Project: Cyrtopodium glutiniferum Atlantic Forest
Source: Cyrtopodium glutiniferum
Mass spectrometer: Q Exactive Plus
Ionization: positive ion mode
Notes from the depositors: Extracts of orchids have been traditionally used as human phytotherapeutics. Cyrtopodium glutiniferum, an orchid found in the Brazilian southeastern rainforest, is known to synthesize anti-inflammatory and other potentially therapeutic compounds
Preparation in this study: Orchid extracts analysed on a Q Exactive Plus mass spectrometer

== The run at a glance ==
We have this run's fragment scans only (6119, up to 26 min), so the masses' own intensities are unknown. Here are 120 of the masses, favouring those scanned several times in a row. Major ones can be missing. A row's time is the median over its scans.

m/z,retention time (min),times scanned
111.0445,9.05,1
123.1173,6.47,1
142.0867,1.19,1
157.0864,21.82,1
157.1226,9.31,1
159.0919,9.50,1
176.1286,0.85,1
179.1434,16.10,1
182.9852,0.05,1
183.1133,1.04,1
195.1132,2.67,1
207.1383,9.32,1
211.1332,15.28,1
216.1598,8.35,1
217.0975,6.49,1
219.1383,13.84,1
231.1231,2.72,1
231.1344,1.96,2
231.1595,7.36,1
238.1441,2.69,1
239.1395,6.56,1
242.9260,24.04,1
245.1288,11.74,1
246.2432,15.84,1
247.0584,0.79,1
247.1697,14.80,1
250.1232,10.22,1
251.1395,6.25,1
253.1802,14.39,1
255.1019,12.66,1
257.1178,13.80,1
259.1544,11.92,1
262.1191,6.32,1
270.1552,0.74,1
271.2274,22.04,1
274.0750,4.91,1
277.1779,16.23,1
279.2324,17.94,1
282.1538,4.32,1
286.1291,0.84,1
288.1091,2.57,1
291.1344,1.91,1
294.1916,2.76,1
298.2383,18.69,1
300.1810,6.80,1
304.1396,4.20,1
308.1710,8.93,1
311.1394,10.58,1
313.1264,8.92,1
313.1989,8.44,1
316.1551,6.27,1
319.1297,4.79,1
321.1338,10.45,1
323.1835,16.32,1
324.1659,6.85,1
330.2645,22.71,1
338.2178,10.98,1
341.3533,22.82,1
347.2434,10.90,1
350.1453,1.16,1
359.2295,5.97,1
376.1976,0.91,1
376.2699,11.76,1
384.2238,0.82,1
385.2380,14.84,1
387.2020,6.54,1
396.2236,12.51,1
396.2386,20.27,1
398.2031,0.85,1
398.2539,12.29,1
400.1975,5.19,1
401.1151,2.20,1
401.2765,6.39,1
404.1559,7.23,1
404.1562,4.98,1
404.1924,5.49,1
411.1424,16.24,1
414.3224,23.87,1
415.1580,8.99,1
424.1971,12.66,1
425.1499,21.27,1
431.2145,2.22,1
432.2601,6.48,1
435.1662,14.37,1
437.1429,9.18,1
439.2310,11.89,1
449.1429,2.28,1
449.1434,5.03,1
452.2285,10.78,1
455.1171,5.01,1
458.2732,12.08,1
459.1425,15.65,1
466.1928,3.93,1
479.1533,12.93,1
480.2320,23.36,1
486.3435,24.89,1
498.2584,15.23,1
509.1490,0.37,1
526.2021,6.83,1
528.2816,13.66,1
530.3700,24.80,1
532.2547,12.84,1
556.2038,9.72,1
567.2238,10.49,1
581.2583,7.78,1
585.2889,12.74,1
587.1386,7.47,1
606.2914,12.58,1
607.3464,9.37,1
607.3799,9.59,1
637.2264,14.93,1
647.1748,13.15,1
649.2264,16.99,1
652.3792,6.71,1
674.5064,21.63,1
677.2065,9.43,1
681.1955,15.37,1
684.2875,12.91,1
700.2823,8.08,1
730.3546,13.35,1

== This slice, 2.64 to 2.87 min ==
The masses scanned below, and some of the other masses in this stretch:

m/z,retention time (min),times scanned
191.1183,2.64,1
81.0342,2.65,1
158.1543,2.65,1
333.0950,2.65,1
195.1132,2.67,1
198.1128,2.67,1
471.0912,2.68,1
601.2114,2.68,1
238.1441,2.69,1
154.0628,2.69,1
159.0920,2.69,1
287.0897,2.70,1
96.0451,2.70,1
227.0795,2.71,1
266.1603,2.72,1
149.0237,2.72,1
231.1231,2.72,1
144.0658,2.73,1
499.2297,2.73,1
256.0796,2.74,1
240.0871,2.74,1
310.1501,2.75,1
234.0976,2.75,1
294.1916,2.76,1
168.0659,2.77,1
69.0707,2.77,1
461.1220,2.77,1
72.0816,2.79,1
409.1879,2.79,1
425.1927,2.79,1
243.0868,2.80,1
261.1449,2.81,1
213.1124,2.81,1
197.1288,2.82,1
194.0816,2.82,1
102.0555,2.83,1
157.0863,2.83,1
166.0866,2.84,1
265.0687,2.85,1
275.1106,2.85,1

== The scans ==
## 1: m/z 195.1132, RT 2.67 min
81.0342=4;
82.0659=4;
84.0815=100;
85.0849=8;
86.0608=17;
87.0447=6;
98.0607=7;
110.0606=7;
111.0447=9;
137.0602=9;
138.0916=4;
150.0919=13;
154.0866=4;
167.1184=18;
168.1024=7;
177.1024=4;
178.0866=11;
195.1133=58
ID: The ion is C10H15N2O2+. Confidence 1.00.
Annotated peaks:
  195.1133 C10H15N2O2+ precursor
  178.0866 C10H12NO2+ (loss of NH3)
  168.1024 C9H14NO2+ (loss of HCN)
  167.1184 C9H15N2O+ (loss of CO)
  150.0919 C9H12NO+ (loss of CH3NO)
  137.0602 C8H9O2+ (loss of C2H6N2)
  111.0447 C6H7O2+ (loss of C4H8N2)
  110.0606 C6H8NO+ (loss of C4H7NO)
  98.0607 C5H8NO+ (loss of C5H7NO)
  87.0447 C4H7O2+
  86.0608 C4H8NO+
  84.0815 C5H10N+
  82.0659 C5H8N+

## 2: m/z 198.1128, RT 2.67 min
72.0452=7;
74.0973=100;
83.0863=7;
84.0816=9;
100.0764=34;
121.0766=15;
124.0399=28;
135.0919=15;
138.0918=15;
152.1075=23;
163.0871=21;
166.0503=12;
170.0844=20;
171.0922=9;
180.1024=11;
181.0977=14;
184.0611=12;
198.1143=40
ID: The ion is C10H16NO3+. Confidence 0.99.
Annotated peaks:
  198.1143 C10H16NO3+ precursor
  180.1024 C10H14NO2+ (loss of H2O)
  152.1075 C9H14NO+ (loss of CH2O2)
  138.0918 C8H12NO+ (loss of C2H4O2)
  124.0399 C6H6NO2+ (loss of C4H10O)
  100.0764 C5H10NO+ (loss of C5H6O2)
  84.0816 C5H10N+
  83.0863 C6H11+
  74.0973 C4H12N+
  72.0452 C3H6NO+

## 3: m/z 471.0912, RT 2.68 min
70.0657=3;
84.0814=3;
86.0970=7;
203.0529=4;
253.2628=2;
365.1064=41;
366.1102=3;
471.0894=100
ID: Fragments with one fitting formula: 86.0970 C5H12N+, 84.0814 C5H10N+, 70.0657 C4H8N+. Commonly read as 86.0970 (leucine or isoleucine immonium), though other structures fit.

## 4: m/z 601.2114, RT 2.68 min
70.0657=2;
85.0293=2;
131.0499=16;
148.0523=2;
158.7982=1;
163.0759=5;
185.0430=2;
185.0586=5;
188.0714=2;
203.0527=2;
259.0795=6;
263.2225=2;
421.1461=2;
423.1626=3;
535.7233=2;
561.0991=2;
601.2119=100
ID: Fragments with one fitting formula: 85.0293 C4H5O2+, 70.0657 C4H8N+.

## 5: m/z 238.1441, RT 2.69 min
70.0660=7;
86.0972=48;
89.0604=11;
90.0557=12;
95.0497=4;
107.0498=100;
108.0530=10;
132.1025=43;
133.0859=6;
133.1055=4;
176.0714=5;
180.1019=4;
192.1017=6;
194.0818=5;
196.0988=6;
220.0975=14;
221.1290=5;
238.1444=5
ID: C13H20NO3+; most likely C13H19NO3 as [M+H]+. No structure assigned. Confidence 0.95. Likely class: Carboxylic acids and derivatives.
Annotated peaks:
  238.1444 C13H20NO3+ precursor
  196.0988 C10H14NO3+ (loss of C3H6)
  194.0818 C10H12NO3+ (loss of C3H8)
  176.0714 C10H10NO2+
  132.1025 C6H14NO2+
  107.0498 C7H7O+
  95.0497 C6H7O+
  90.0557 C3H8NO2+
  86.0972 C5H12N+
  70.0660 C4H8N+

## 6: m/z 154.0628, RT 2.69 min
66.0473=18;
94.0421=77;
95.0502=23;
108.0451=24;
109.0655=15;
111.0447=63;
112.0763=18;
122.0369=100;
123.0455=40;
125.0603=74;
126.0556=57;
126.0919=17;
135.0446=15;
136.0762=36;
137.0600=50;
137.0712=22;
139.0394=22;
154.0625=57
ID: Losses from the precursor: CH4O to 122.0369, C2H4O2 to 94.0421. Ranked ion formulas (unconfirmed): C4H13NO3P+ 0.58. If right, neutral C4H12NO3P, [M+H]+.

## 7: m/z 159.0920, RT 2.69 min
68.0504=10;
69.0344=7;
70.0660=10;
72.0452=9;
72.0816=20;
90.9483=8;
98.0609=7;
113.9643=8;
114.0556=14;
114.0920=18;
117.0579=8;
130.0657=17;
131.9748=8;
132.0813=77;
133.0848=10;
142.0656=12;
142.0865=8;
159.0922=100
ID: C10H11N2+; most likely C10H10N2 as [M+H]+. No structure assigned. Confidence 0.89.
Possible structures for C10H10N2 [M+H]+ (probability):
  1,5-Naphthalenediamine, Nc1cccc2c(N)cccc12: 0.34
  not listed: 0.66
Annotated peaks:
  159.0922 C10H11N2+ precursor
  142.0656 C10H8N+ (loss of NH3)
  132.0813 C9H10N+ (loss of HCN)
  130.0657 C9H8N+ (loss of CH3N)
  117.0579 C8H7N+•
  70.0660 C4H8N+ (loss of C6H3N)
  68.0504 C4H6N+ (loss of C6H5N)

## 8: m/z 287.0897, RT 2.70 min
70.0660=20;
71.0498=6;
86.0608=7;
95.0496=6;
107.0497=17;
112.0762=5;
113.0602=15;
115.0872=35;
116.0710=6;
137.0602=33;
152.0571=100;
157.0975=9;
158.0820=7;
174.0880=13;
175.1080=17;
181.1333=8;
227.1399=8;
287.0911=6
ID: Fragments with one fitting formula: 174.0880 C6H12N3O3+, 158.0820 C7H12NO3+, 157.0975 C7H13N2O2+, 116.0710 C5H10NO2+, 115.0872 C5H11N2O+, 113.0602 C6H9O2+, 112.0762 C6H10NO+, 107.0497 C7H7O+, 95.0496 C6H7O+, 86.0608 C4H8NO+, 71.0498 C4H7O+, 70.0660 C4H8N+. Commonly read as 70.0660 (proline immonium), though other structures fit.

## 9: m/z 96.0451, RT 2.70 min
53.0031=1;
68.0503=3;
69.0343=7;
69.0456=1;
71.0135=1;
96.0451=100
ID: Losses from the precursor: HCN to 69.0343, CO to 68.0503. Fragments with one fitting formula: 69.0343 C4H5O+, 68.0503 C4H6N+.

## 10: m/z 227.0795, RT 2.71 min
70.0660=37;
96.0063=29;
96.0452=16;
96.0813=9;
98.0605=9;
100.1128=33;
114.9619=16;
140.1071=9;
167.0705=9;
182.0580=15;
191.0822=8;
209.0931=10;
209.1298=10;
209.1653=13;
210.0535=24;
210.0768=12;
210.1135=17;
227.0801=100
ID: The ion is C11H12N2NaO2+. This ion alone may not settle the call. Confidence 0.97.
Annotated peaks:
  227.0801 C11H12N2NaO2+ precursor
  210.0768 C11H11N2NaO+•
  210.0535 C11H9NNaO2+ (loss of NH3)
  191.0822 C10H11N2O2+ (loss of CHNa)
  182.0580 C10H9NNaO+ (loss of CH3NO)
  167.0705 C10H10NNa+•
  98.0605 C5H8NO+
  96.0813 C6H10N+
  96.0452 C5H6NO+
  96.0063 C2H3NNaO2+
  70.0660 C4H8N+

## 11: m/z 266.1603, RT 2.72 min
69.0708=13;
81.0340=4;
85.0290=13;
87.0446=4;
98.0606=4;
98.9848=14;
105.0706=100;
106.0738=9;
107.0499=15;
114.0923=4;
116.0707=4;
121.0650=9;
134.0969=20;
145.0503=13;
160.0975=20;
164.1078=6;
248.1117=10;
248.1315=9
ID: Tentative composition C11H24NO6+. Confidence 0.77.
Annotated peaks:
  164.1078 C10H14NO+
  160.0975 C7H14NO3+
  145.0503 C6H9O4+
  121.0650 C8H9O+
  107.0499 C7H7O+
  105.0706 C8H9+
  85.0290 C4H5O2+
  69.0708 C5H9+

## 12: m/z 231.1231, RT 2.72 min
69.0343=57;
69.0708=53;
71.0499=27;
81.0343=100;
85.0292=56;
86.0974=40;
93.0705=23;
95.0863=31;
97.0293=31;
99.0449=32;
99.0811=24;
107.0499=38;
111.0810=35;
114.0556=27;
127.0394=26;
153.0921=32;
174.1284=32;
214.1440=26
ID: Losses from the precursor: C5H8O4 to 99.0811, C6H10O5 to 69.0708. Fragments with one fitting formula: 153.0921 C9H13O2+, 127.0394 C6H7O3+, 111.0810 C7H11O+, 99.0811 C6H11O+, 99.0449 C5H7O2+, 97.0293 C5H5O2+, 95.0863 C7H11+, 93.0705 C7H9+, 86.0974 C5H12N+, 85.0292 C4H5O2+, 81.0343 C5H5O+, 71.0499 C4H7O+, 69.0343 C4H5O+. Commonly read as 86.0974 (leucine or isoleucine immonium), though other structures fit.

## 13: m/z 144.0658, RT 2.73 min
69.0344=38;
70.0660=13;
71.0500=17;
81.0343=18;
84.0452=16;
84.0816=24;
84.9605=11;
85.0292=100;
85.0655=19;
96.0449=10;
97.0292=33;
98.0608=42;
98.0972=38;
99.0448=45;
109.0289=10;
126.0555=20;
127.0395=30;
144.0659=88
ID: The ion is C6H10NO3+. Confidence 0.99.
Annotated peaks:
  144.0659 C6H10NO3+ precursor
  127.0395 C6H7O3+ (loss of NH3)
  126.0555 C6H8NO2+ (loss of H2O)
  109.0289 C6H5O2+ (loss of H2O + NH3)
  99.0448 C5H7O2+ (loss of CH3NO)
  98.0608 C5H8NO+ (loss of CH2O2)
  97.0292 C5H5O2+ (loss of CH5NO)
  96.0449 C5H6NO+ (loss of CH4O2)
  85.0655 C5H9O+ (loss of CHNO2)
  85.0292 C4H5O2+ (loss of C2H5NO)
  84.0452 C4H6NO+ (loss of C2H4O2)
  81.0343 C5H5O+ (loss of CH5NO2)
  71.0500 C4H7O+ (loss of C2H3NO2)
  70.0660 C4H8N+ (loss of C2H2O3)
  69.0344 C4H5O+ (loss of C2H5NO2)

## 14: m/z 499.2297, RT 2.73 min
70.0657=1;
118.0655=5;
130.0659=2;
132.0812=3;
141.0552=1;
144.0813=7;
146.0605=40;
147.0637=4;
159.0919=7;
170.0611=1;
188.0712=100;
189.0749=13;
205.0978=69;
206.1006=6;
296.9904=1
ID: Fragments with one fitting formula: 146.0605 C9H8NO+, 144.0813 C10H10N+, 118.0655 C8H8N+.

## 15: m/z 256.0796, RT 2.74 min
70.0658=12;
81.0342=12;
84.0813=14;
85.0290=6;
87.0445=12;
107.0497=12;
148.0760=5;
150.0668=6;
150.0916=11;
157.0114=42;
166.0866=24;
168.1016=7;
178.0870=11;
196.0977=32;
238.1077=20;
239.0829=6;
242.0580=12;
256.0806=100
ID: [M+Na]+ of C9H15NO6; best candidate, uncertain: CC(C)C(NC(=O)C(O)CC(=O)O)C(=O)O. Confidence 0.51. Likely class: Carboxylic acids and derivatives. This ion alone may not settle the call.
Annotated peaks:
  256.0806 C9H15NNaO6+ precursor
  157.0114 C4H6NaO5+ (loss of C5H9NO)
  107.0497 C7H7O+
  87.0445 C4H7O2+
  85.0290 C4H5O2+
  84.0813 C5H10N+
  81.0342 C5H5O+
  70.0658 C4H8N+

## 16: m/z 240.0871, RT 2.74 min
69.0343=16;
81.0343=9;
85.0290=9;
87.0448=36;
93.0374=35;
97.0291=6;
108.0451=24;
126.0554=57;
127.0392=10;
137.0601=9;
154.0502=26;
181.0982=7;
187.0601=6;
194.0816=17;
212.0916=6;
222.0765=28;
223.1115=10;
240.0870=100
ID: The ion is C11H14NO5+. Confidence 0.99.
Annotated peaks:
  240.0870 C11H14NO5+ precursor
  222.0765 C11H12NO4+ (loss of H2O)
  194.0816 C10H12NO3+ (loss of CH2O2)
  154.0502 C7H8NO3+ (loss of C4H6O2)
  137.0601 C8H9O2+
  127.0392 C6H7O3+
  126.0554 C6H8NO2+
  108.0451 C6H6NO+
  97.0291 C5H5O2+
  87.0448 C4H7O2+
  85.0290 C4H5O2+
  81.0343 C5H5O+
  69.0343 C4H5O+

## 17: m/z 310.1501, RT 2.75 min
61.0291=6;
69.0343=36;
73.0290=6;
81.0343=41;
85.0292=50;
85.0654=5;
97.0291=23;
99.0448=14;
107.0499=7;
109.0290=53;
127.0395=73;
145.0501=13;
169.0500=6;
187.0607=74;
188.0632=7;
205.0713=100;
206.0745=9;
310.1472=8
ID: C12H24NO8+; most likely C12H20O8 as [M+NH4]+. No structure assigned. Confidence 0.99.
Annotated peaks:
  205.0713 C8H13O6+
  169.0500 C8H9O4+
  145.0501 C6H9O4+
  127.0395 C6H7O3+
  109.0290 C6H5O2+
  107.0499 C7H7O+
  99.0448 C5H7O2+
  97.0291 C5H5O2+
  85.0654 C5H9O+
  85.0292 C4H5O2+
  81.0343 C5H5O+
  73.0290 C3H5O2+
  69.0343 C4H5O+
  61.0291 C2H5O2+

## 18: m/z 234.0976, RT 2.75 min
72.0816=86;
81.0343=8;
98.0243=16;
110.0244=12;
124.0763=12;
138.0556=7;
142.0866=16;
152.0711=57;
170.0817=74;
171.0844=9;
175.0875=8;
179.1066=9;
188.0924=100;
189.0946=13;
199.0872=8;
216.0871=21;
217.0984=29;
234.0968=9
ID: Comes out with scan 15, and together they fit one molecule, C9H15NO6, as [M+Na]+ there and [M+H]+ here. Tentatively CC(C)C(NC(=O)C(O)CC(=O)O)C(=O)O or a related isomer (C9H15NO6, [M+H]+). Confidence 0.51. Likely class: Carboxylic acids and derivatives.
Possible structures for C9H15NO6 [M+H]+ (probability):
  CC(C)C(NC(=O)C(O)CC(=O)O)C(=O)O: 0.33
  CC(C)C(NC(=O)CC(O)C(=O)O)C(=O)O: 0.15
  not listed: 0.52
Annotated peaks:
  234.0968 C9H16NO6+ precursor
  216.0871 C9H14NO5+ (loss of H2O)
  188.0924 C8H14NO4+ (loss of CH2O2)
  170.0817 C8H12NO3+ (loss of CH2O2 + H2O)
  152.0711 C8H10NO2+
  142.0866 C7H12NO2+ (loss of C2H4O4)
  138.0556 C7H8NO2+
  124.0763 C7H10NO+
  110.0244 C5H4NO2+
  98.0243 C4H4NO2+
  81.0343 C5H5O+
  72.0816 C4H10N+

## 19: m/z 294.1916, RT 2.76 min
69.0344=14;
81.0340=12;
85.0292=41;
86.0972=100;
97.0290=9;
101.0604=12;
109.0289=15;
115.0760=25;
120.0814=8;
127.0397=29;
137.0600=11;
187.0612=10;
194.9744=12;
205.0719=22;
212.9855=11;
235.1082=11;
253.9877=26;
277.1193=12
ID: Fragments with one fitting formula: 115.0760 C6H11O2+, 101.0604 C5H9O2+, 86.0972 C5H12N+, 85.0292 C4H5O2+, 81.0340 C5H5O+. Commonly read as 86.0972 (leucine or isoleucine immonium), though other structures fit. Ranked ion formulas (unconfirmed): C13H28NO6+ 0.41.

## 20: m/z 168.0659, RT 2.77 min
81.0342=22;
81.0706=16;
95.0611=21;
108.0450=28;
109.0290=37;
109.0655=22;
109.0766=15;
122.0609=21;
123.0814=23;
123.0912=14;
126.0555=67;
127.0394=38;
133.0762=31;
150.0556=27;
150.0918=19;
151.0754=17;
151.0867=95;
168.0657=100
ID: The ion is C8H10NO3+. Confidence 1.00.
Annotated peaks:
  168.0657 C8H10NO3+ precursor
  150.0556 C8H8NO2+ (loss of H2O)
  127.0394 C6H7O3+ (loss of C2H3N)
  126.0555 C6H8NO2+ (loss of C2H2O)
  122.0609 C7H8NO+ (loss of CH2O2)
  109.0655 C7H9O+ (loss of CHNO2)
  109.0290 C6H5O2+ (loss of C2H5NO)
  108.0450 C6H6NO+ (loss of C2H4O2)
  81.0706 C6H9+ (loss of C2HNO3)
  81.0342 C5H5O+ (loss of C3H5NO2)

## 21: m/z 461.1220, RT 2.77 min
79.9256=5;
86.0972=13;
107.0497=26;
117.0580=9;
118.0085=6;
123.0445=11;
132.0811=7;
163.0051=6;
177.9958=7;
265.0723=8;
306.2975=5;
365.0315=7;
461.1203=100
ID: Fragments with one fitting formula: 132.0811 C9H10N+, 123.0445 C7H7O2+, 107.0497 C7H7O+, 86.0972 C5H12N+. Commonly read as 86.0972 (leucine or isoleucine immonium), though other structures fit.

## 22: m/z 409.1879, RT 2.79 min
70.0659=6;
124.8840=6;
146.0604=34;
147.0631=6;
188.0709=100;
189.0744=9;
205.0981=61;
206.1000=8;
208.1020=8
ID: The ion is C22H25N4O4+. Confidence 0.99. Likely class: Indoles and derivatives.
Annotated peaks:
  205.0981 C11H13N2O2+
  188.0709 C11H10NO2+
  146.0604 C9H8NO+
  70.0659 C4H8N+

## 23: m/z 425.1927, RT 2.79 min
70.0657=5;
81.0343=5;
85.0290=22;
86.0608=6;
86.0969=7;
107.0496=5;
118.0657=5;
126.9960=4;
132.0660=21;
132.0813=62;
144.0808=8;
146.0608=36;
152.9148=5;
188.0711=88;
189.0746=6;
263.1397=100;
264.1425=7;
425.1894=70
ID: Losses from the precursor: C6H10O5 to 263.1397. Ranked ion formulas (unconfirmed): C20H29N2O8+ 0.54. If right, neutral C20H28N2O8, [M+H]+. Assuming C20H29N2O8+: assigned ions: 263.1397 C14H19N2O3+, 188.0711 C11H10NO2+, 146.0608 C9H8NO+, 144.0808 C10H10N+, 132.0813 C9H10N+, 132.0660 C5H10NO3+, 118.0657 C8H8N+, 107.0496 C7H7O+, 86.0969 C5H12N+, 86.0608 C4H8NO+, 85.0290 C4H5O2+, 81.0343 C5H5O+, 70.0657 C4H8N+.

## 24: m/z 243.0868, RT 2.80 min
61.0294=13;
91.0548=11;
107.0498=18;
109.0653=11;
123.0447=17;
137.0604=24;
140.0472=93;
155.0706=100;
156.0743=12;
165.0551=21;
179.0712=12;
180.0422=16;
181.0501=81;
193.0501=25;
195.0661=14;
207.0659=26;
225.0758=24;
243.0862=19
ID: Tentatively 2,3-dihydroxy-1-(4-hydroxy-3,5-dimethoxyphenyl)propan-1-one, COc1cc(C(=O)C(O)CO)cc(OC)c1O or a related isomer (C11H14O6, [M+H]+). Confidence 0.52. Likely class: Organooxygen compounds.
Possible structures for C11H14O6 [M+H]+ (probability):
  2,3-dihydroxy-1-(4-hydroxy-3,5-dimethoxyphenyl)propan-1-one, COc1cc(C(=O)C(O)CO)cc(OC)c1O: 0.29
  methyl 2-hydroxy-2-(4-hydroxy-3,5-dimethoxyphenyl)acetate, COC(=O)C(O)c1cc(OC)c(O)c(OC)c1: 0.04
  not listed: 0.67
Annotated peaks:
  243.0862 C11H15O6+ precursor
  207.0659 C11H11O4+ (loss of 2 H2O)
  195.0661 C10H11O4+ (loss of CH4O2)
  193.0501 C10H9O4+
  181.0501 C9H9O4+ (loss of C2H6O2)
  180.0422 C9H8O4+•
  179.0712 C10H11O3+ (loss of CH2O2 + H2O)
  165.0551 C9H9O3+ (loss of C2H6O3)
  155.0706 C8H11O3+ (loss of C3H4O3)
  140.0472 C7H8O3+•
  137.0604 C8H9O2+
  123.0447 C7H7O2+
  109.0653 C7H9O+
  107.0498 C7H7O+
  91.0548 C7H7+
  61.0294 C2H5O2+

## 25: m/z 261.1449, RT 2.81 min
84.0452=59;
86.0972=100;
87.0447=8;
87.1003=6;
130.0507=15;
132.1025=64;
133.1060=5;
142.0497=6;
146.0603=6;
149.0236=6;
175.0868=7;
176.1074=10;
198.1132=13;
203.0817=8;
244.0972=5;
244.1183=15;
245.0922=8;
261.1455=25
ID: Tentatively 2-[[(4S)-4-amino-4-carboxybutanoyl]amino]hexanoic acid, CCCCC(NC(=O)CCC(N)C(=O)O)C(=O)O or a related isomer (C11H20N2O5, [M+H]+). Confidence 0.51. Likely class: Carboxylic acids and derivatives.
Annotated peaks:
  261.1455 C11H21N2O5+ precursor
  198.1132 C10H16NO3+ (loss of CH5NO2)
  175.0868 C10H11N2O+
  146.0603 C9H8NO+
  142.0497 C6H8NO3+
  132.1025 C6H14NO2+
  130.0507 C5H8NO3+
  87.0447 C4H7O2+
  86.0972 C5H12N+
  84.0452 C4H6NO+

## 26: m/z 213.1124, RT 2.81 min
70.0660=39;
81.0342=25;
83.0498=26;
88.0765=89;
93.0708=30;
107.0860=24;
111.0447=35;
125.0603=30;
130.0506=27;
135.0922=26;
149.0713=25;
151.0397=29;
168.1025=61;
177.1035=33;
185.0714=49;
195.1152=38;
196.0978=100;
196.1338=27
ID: Fragments with one fitting formula: 135.0922 C8H11N2+, 125.0603 C7H9O2+, 111.0447 C6H7O2+, 107.0860 C8H11+, 93.0708 C7H9+, 88.0765 C4H10NO+, 83.0498 C5H7O+, 81.0342 C5H5O+.

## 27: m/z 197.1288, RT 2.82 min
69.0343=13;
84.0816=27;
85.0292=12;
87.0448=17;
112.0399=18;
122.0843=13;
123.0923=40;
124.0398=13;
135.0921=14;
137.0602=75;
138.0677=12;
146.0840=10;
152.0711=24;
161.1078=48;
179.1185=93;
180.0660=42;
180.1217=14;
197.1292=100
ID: The ion is C10H17N2O2+. Confidence 0.98.
Annotated peaks:
  197.1292 C10H17N2O2+ precursor
  179.1185 C10H15N2O+ (loss of H2O)
  161.1078 C10H13N2+ (loss of 2 H2O)
  152.0711 C8H10NO2+ (loss of C2H7N)
  146.0840 C9H10N2+•
  138.0677 C8H10O2+•
  137.0602 C8H9O2+ (loss of C2H8N2)
  135.0921 C8H11N2+ (loss of C2H6O2)
  124.0398 C6H6NO2+ (loss of C4H11N)
  123.0923 C7H11N2+ (loss of C3H6O2)
  122.0843 C7H10N2+•
  112.0399 C5H6NO2+ (loss of C5H11N)
  87.0448 C4H7O2+
  85.0292 C4H5O2+
  84.0816 C5H10N+
  69.0343 C4H5O+

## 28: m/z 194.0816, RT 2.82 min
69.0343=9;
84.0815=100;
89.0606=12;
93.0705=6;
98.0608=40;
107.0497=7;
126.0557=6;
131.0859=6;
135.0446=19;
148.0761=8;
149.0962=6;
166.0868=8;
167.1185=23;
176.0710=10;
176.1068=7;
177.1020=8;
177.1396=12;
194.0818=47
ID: The ion is C10H12NO3+.

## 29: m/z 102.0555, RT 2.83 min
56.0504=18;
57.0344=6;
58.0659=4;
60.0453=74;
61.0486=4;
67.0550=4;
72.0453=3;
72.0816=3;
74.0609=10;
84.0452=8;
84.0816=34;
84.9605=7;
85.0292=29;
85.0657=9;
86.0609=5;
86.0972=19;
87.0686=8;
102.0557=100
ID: The ion is C4H8NO2+. Confidence 0.99.
Annotated peaks:
  102.0557 C4H8NO2+ precursor
  85.0292 C4H5O2+ (loss of NH3)
  84.0452 C4H6NO+ (loss of H2O)
  74.0609 C3H8NO+ (loss of CO)
  72.0453 C3H6NO+ (loss of CH2O)
  60.0453 C2H6NO+ (loss of C2H2O)
  58.0659 C3H8N+ (loss of CO2)
  57.0344 C3H5O+ (loss of CH3NO)
  56.0504 C3H6N+ (loss of CH2O2)

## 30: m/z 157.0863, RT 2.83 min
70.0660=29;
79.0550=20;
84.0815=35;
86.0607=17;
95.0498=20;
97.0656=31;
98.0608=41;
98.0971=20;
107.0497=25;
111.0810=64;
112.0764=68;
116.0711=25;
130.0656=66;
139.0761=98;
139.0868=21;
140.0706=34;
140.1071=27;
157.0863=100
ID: Losses from the precursor: H2O to 139.0761, CH2O2 to 111.0810, C2H4O2 to 97.0656. Fragments with one fitting formula: 139.0761 C8H11O2+, 116.0711 C5H10NO2+, 112.0764 C6H10NO+, 111.0810 C7H11O+, 98.0608 C5H8NO+, 97.0656 C6H9O+, 95.0498 C6H7O+, 86.0607 C4H8NO+, 84.0815 C5H10N+, 79.0550 C6H7+. Commonly read as 84.0815 (lysine or pipecolate immonium), though other structures fit.

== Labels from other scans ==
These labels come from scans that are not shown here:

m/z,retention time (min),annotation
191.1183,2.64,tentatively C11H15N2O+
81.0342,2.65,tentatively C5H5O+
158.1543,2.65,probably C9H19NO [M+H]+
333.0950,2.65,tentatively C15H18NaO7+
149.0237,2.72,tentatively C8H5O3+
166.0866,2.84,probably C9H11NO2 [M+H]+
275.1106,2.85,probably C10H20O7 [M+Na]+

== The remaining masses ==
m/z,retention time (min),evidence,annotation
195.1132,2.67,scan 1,C10H15N2O2+
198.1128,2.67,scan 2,C10H16NO3+
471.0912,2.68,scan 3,unknown
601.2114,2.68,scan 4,unknown
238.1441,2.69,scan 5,probably C13H19NO3 [M+H]+
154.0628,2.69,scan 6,unknown
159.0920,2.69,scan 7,probably C10H10N2 [M+H]+
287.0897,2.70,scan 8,unknown
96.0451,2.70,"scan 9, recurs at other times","unknown (perhaps background, or a peak's tail)"
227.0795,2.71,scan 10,probably C11H12N2NaO2+
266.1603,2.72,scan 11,tentatively C11H24NO6+
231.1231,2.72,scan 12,unknown
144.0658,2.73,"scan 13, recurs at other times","C6H10NO3+ (perhaps background, or a peak's tail)"
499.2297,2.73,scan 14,unknown
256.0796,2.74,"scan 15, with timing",probably [M+Na]+ of the molecule that gives 234.0976 (tentatively CC(C)C(NC(=O)C(O)CC(=O)O)C(=O)O or an isomer)
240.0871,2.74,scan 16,C11H14NO5+
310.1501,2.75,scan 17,probably C12H20O8 [M+NH4]+
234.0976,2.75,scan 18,"tentatively CC(C)C(NC(=O)C(O)CC(=O)O)C(=O)O or an isomer, C9H15NO6 [M+H]+"
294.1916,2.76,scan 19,unknown
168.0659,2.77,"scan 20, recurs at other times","C8H10NO3+ (perhaps background, or a peak's tail)"
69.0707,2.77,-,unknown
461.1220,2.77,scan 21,unknown
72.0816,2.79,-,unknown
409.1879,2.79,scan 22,C22H25N4O4+
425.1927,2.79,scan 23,unknown
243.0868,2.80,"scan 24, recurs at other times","tentatively 2,3-dihydroxy-1-(4-hydroxy-3,5-dimethoxyphenyl)propan-1-one or an isomer, C11H14O6 [M+H]+ (perhaps background, or a peak's tail)"
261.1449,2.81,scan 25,"tentatively 2-[[(4S)-4-amino-4-carboxybutanoyl]amino]hexanoic acid or an isomer, C11H20N2O5 [M+H]+"
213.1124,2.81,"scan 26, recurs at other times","unknown (perhaps background, or a peak's tail)"
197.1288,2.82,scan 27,C10H17N2O2+
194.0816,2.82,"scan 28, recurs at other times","probably C10H12NO3+ (perhaps background, or a peak's tail)"
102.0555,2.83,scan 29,C4H8NO2+
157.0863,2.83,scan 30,unknown
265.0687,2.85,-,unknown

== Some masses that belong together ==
- At 2.75 min, 2 masses probably come from one molecule, tentatively CC(C)C(NC(=O)C(O)CC(=O)O)C(=O)O or an isomer (C9H15NO6): 234.0976 [M+H]+ and 256.0796 [M+Na]+.